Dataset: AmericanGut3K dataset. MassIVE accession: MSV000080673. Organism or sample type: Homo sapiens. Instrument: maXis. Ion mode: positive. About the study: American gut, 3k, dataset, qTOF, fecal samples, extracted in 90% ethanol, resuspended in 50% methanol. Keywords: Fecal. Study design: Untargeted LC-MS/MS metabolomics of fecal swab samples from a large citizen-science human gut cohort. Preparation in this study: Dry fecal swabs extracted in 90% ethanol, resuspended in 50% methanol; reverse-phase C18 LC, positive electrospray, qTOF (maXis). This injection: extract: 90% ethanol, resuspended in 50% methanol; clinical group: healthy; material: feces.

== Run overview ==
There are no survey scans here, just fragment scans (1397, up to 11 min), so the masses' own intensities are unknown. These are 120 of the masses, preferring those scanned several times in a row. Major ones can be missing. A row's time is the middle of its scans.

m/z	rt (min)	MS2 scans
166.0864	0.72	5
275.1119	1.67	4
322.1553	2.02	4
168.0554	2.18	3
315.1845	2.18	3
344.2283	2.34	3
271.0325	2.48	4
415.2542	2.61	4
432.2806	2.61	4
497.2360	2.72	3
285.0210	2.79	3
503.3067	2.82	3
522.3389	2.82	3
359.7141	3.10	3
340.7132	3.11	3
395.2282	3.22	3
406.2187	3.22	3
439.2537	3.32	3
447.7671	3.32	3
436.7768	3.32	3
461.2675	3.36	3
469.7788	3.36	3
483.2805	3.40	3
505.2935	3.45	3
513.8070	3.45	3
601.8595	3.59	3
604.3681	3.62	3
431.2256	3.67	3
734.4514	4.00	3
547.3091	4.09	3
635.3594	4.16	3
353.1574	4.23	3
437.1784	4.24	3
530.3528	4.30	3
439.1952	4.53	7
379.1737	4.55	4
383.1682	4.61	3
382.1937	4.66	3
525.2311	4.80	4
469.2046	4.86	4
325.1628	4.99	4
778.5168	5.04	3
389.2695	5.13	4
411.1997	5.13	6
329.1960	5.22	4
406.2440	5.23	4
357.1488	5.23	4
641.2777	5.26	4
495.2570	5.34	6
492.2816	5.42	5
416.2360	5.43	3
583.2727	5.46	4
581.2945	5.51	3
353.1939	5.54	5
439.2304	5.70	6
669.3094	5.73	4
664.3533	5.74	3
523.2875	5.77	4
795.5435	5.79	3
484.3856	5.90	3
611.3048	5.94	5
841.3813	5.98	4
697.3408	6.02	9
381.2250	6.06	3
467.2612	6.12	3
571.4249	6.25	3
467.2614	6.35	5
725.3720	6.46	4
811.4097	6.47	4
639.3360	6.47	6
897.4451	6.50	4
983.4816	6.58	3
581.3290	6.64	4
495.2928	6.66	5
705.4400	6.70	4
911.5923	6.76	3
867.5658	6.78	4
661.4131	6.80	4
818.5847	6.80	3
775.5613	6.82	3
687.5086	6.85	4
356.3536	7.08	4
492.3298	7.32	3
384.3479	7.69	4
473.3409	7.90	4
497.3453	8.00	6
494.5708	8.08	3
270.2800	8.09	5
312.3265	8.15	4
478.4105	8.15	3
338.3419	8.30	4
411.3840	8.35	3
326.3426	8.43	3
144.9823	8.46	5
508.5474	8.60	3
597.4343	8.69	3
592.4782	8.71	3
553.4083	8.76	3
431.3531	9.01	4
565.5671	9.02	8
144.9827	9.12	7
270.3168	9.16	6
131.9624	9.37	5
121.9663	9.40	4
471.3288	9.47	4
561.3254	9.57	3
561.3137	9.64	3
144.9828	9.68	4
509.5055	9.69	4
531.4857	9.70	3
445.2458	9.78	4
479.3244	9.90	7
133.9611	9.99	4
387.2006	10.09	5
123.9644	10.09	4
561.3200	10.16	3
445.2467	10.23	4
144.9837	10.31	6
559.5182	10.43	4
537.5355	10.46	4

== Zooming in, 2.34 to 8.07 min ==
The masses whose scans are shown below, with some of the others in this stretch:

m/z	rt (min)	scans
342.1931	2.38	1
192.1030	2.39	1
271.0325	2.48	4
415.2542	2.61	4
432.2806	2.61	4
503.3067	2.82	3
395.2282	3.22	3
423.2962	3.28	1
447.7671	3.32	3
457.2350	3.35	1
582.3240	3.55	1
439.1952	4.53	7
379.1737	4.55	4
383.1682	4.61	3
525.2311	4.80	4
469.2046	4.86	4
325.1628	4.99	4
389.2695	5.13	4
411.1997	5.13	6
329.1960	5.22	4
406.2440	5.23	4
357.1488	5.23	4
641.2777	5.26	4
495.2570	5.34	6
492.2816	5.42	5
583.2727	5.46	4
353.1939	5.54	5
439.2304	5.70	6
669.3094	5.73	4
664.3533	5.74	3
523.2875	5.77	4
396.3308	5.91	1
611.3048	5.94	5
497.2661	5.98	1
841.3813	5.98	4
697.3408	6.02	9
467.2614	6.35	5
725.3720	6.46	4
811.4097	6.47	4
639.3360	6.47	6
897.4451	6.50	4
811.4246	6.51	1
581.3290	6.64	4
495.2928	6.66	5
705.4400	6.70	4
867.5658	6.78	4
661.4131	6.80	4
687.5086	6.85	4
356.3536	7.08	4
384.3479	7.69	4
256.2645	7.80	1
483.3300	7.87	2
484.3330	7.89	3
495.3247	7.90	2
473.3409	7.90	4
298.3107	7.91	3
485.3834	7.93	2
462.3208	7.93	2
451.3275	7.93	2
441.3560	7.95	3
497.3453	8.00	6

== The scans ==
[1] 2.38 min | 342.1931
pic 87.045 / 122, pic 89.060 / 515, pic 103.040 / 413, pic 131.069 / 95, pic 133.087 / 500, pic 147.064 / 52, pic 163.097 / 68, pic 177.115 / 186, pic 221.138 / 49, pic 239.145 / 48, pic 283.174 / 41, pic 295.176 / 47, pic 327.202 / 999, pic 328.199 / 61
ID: Low-mass fragments fit 133.087 C6H13O3+, 89.060 C4H9O2+, 87.045 C4H7O2+. Commonly read as 133.087 (polyethylene glycol unit), 89.060 (polyethylene glycol unit), though other structures fit.

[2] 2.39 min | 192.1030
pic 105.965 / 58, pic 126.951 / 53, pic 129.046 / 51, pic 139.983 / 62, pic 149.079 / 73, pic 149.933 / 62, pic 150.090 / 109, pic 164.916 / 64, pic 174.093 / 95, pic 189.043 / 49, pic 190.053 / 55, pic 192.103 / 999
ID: Best ion formula, uncertain: C11H14NO2+. This scan alone may not settle the call.

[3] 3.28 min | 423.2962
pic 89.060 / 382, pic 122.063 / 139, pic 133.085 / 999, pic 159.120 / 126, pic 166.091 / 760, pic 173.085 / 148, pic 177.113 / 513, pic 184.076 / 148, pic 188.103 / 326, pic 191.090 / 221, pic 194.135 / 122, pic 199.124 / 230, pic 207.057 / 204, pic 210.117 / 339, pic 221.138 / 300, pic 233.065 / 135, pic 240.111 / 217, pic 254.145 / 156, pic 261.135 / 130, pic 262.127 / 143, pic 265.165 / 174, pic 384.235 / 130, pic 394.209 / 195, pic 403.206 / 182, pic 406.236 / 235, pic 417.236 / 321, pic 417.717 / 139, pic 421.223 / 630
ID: Low-mass fragments fit 89.060 C4H9O2+. Commonly read as 89.060 (polyethylene glycol unit), though other structures fit.

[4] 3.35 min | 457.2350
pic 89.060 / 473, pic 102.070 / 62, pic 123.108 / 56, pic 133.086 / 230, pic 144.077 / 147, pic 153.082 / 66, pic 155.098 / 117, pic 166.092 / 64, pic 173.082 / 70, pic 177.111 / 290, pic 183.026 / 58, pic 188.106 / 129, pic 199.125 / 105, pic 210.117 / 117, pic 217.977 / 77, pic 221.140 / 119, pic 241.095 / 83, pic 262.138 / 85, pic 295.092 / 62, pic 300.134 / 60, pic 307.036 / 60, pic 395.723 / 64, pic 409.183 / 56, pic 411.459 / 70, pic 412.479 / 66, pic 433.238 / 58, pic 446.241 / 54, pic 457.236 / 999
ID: Low-mass fragments fit 133.086 C6H13O3+, 89.060 C4H9O2+. Commonly read as 133.086 (polyethylene glycol unit), 89.060 (polyethylene glycol unit), though other structures fit.

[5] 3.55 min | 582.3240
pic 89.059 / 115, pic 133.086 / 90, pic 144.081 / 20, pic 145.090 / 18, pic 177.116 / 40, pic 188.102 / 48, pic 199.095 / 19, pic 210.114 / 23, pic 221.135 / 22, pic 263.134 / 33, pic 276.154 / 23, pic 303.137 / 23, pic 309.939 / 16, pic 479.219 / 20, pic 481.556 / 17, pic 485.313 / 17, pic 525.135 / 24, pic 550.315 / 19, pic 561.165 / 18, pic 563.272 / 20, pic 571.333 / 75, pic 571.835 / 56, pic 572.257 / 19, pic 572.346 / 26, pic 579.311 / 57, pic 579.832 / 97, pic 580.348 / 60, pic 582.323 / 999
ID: Low-mass fragments fit 144.081 C10H10N+, 133.086 C6H13O3+, 89.059 C4H9O2+. Commonly read as 133.086 (polyethylene glycol unit), 89.059 (polyethylene glycol unit), though other structures fit.

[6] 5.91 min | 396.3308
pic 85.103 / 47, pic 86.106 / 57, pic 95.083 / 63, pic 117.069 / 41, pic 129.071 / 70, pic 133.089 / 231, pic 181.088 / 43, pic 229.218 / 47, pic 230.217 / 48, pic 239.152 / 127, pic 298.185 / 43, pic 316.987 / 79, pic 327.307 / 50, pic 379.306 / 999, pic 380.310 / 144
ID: Ion formula C20H46NO6+; adduct and structure open. Class: Organooxygen compounds. This scan alone may not settle the call.
Peak formulas, by exact mass: 117.069: C9H9+; 379.306: C20H43O6+ loss of NH3

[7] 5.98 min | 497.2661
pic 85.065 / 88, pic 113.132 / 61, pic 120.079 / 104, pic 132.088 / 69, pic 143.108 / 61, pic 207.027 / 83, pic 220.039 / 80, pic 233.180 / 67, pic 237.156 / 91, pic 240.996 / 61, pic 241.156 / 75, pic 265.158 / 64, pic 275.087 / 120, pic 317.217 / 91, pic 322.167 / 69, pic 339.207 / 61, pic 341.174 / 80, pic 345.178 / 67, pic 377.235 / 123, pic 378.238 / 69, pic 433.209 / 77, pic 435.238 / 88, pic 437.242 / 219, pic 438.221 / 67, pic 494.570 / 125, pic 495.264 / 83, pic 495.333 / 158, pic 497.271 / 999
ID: Mass differences fit C2H4O2 to 437.242. Low-mass fragments fit 113.132 C8H17+, 85.065 C5H9O+.

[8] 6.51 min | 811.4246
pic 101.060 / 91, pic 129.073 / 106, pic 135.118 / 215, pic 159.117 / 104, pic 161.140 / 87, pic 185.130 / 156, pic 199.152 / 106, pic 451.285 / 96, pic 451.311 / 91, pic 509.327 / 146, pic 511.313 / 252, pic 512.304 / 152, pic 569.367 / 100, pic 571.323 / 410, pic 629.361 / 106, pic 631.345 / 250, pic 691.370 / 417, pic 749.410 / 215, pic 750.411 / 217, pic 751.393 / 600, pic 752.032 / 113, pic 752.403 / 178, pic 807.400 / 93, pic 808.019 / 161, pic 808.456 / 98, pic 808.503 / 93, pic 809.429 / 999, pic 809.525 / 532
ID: Best ion formula, uncertain: C43H64NaO13+.

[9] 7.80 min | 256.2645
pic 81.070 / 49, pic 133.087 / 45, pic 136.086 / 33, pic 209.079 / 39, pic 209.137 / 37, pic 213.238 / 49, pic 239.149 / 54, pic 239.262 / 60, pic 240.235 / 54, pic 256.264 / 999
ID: Ion formula C16H34NO+; adduct and structure open. This scan alone may not settle the call.

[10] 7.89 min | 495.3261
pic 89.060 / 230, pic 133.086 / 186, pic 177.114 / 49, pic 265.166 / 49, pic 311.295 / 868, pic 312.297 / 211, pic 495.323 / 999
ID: Low-mass fragments fit 133.086 C6H13O3+, 89.060 C4H9O2+. Commonly read as 133.086 (polyethylene glycol unit), 89.060 (polyethylene glycol unit), though other structures fit.

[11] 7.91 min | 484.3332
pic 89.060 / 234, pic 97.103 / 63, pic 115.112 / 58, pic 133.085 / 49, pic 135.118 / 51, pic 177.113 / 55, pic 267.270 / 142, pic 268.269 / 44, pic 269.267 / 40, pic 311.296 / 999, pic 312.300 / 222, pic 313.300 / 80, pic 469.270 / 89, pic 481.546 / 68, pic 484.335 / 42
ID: Low-mass fragments fit 115.112 C7H15O+, 89.060 C4H9O2+. Commonly read as 89.060 (polyethylene glycol unit), though other structures fit.

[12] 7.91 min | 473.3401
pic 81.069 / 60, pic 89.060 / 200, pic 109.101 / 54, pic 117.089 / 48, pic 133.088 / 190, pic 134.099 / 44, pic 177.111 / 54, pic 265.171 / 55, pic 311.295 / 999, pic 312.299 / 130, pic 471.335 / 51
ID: Low-mass fragments fit 109.101 C8H13+, 89.060 C4H9O2+, 81.069 C6H9+. Commonly read as 89.060 (polyethylene glycol unit), though other structures fit.

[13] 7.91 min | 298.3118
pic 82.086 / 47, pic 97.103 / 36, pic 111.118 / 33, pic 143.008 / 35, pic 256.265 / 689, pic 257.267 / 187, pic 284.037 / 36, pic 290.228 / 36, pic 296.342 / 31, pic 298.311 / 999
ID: Ion formula C19H40NO+; adduct and structure open. This scan alone may not settle the call.

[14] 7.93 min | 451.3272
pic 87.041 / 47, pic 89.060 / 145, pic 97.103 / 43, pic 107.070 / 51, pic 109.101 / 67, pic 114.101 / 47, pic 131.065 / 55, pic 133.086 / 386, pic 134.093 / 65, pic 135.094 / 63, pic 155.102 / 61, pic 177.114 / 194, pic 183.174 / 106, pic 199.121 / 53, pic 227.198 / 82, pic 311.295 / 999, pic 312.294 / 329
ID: Low-mass fragments fit 109.101 C8H13+, 107.070 C4H11O3+, 89.060 C4H9O2+.

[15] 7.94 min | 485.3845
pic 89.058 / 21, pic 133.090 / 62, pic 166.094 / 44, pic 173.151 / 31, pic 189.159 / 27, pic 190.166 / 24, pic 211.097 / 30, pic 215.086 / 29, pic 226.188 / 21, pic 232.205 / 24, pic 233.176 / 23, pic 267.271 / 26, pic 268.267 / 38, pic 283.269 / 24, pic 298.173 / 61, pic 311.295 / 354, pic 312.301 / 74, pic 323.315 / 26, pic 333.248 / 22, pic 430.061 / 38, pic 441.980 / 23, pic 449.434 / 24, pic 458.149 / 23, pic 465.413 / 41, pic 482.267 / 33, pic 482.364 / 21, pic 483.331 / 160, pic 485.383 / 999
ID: Best ion formula, uncertain: C28H53O6+.

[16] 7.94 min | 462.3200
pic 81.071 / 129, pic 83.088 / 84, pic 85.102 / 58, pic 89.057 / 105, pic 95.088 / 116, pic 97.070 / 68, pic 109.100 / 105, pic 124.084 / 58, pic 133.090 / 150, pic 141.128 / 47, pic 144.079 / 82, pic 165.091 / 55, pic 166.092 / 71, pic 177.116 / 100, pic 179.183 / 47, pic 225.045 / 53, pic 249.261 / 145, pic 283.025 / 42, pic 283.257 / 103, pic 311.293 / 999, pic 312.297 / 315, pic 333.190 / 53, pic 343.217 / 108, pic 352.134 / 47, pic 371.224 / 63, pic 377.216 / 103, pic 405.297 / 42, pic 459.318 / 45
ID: Best ion formula, uncertain: C27H44NO5+.

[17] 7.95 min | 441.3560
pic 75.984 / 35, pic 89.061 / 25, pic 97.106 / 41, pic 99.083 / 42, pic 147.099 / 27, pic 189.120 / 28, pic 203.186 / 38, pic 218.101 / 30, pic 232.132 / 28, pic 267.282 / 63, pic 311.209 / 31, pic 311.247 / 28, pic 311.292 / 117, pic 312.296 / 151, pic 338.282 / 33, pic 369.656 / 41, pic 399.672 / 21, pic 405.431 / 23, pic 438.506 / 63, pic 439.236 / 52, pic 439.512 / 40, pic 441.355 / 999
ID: Best ion formula, uncertain: C26H49O5+. This scan alone may not settle the call.

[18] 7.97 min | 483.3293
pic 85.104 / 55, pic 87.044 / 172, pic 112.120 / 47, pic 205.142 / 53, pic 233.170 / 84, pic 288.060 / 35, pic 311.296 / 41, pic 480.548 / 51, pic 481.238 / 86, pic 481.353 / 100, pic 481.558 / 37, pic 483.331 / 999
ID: Best ion formula, uncertain: C25H48NaO7+. This ion alone may not settle the call.

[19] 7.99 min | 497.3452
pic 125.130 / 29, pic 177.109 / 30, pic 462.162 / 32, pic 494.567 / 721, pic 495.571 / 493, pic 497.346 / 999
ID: Best ion formula, uncertain: C28H49O7+. This scan alone may not settle the call. Some main peaks are unassigned, so the spectrum may be mixed.

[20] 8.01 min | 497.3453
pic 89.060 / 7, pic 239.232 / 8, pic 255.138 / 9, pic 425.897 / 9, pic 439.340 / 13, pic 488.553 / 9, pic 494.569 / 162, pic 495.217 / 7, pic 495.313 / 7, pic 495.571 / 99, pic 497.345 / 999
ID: Best ion formula, uncertain: C28H49O7+. This scan alone may not settle the call.

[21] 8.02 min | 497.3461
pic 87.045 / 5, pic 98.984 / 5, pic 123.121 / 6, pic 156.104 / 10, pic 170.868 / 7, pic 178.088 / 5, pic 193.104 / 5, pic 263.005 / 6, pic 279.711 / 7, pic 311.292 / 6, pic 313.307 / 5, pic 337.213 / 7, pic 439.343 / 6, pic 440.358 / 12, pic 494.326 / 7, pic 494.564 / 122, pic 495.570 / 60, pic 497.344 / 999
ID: Best ion formula, uncertain: C28H49O7+. This scan alone may not settle the call.

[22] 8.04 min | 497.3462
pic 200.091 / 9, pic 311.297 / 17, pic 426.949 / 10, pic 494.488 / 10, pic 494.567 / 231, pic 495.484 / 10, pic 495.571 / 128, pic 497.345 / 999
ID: Best ion formula, uncertain: C28H49O7+. This scan alone may not settle the call.

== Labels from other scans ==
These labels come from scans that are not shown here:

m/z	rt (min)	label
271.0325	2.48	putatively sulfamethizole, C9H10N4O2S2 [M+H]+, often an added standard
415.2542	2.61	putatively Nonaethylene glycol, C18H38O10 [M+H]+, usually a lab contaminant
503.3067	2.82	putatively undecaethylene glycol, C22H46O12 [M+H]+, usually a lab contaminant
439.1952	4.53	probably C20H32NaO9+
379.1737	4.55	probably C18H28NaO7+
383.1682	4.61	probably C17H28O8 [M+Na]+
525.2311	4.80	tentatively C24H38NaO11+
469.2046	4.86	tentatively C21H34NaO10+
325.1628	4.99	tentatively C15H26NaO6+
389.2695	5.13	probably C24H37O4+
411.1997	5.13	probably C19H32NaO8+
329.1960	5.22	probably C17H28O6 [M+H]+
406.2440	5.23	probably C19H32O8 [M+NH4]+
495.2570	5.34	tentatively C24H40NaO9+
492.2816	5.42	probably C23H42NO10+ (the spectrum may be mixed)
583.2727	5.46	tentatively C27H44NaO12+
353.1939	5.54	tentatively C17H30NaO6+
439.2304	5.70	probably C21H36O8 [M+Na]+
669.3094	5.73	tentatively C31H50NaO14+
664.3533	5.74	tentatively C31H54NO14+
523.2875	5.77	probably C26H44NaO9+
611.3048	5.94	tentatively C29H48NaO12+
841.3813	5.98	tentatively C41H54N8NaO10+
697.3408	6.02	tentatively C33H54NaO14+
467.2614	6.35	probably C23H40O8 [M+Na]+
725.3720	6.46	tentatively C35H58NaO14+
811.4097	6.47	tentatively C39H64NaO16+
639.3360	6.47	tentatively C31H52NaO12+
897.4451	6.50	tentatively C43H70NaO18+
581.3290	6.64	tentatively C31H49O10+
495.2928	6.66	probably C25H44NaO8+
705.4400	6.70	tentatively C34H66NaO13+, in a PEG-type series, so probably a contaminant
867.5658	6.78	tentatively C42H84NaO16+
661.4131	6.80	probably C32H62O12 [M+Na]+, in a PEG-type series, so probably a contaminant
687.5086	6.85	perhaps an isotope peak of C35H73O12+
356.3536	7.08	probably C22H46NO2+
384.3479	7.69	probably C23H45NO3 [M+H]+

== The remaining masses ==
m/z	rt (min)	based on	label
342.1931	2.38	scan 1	unlabelled
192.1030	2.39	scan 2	tentatively C11H14NO2+
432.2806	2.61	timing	probably [M+NH4]+ of the molecule that gives 415.2542 (putatively Nonaethylene glycol), usually a lab contaminant
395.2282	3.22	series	likely an ethoxylated polymer, in a series 44.026 Da apart in neutral mass
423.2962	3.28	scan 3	unlabelled
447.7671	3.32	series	likely an ethoxylated polymer, in a series 44.026 Da apart in neutral mass
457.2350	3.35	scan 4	unlabelled
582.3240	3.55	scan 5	unlabelled
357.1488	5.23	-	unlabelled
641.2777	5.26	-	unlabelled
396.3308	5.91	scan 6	probably C20H46NO6+
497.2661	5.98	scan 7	unlabelled
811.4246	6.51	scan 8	tentatively C43H64NaO13+
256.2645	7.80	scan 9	probably C16H34NO+
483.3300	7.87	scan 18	tentatively C25H48NaO7+
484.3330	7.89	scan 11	unlabelled
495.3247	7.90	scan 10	unlabelled
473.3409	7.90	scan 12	unlabelled
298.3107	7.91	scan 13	probably C19H40NO+
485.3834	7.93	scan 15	tentatively C28H53O6+
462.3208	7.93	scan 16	tentatively C27H44NO5+
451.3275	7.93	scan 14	unlabelled
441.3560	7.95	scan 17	tentatively C26H49O5+
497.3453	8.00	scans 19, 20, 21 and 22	tentatively C28H49O7+ (the spectrum may be mixed)

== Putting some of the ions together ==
- At 2.61 min, 2 masses probably come from one molecule, putatively Nonaethylene glycol (C18H38O10), usually a lab contaminant: 415.2542 [M+H]+ and 432.2806 [M+NH4]+.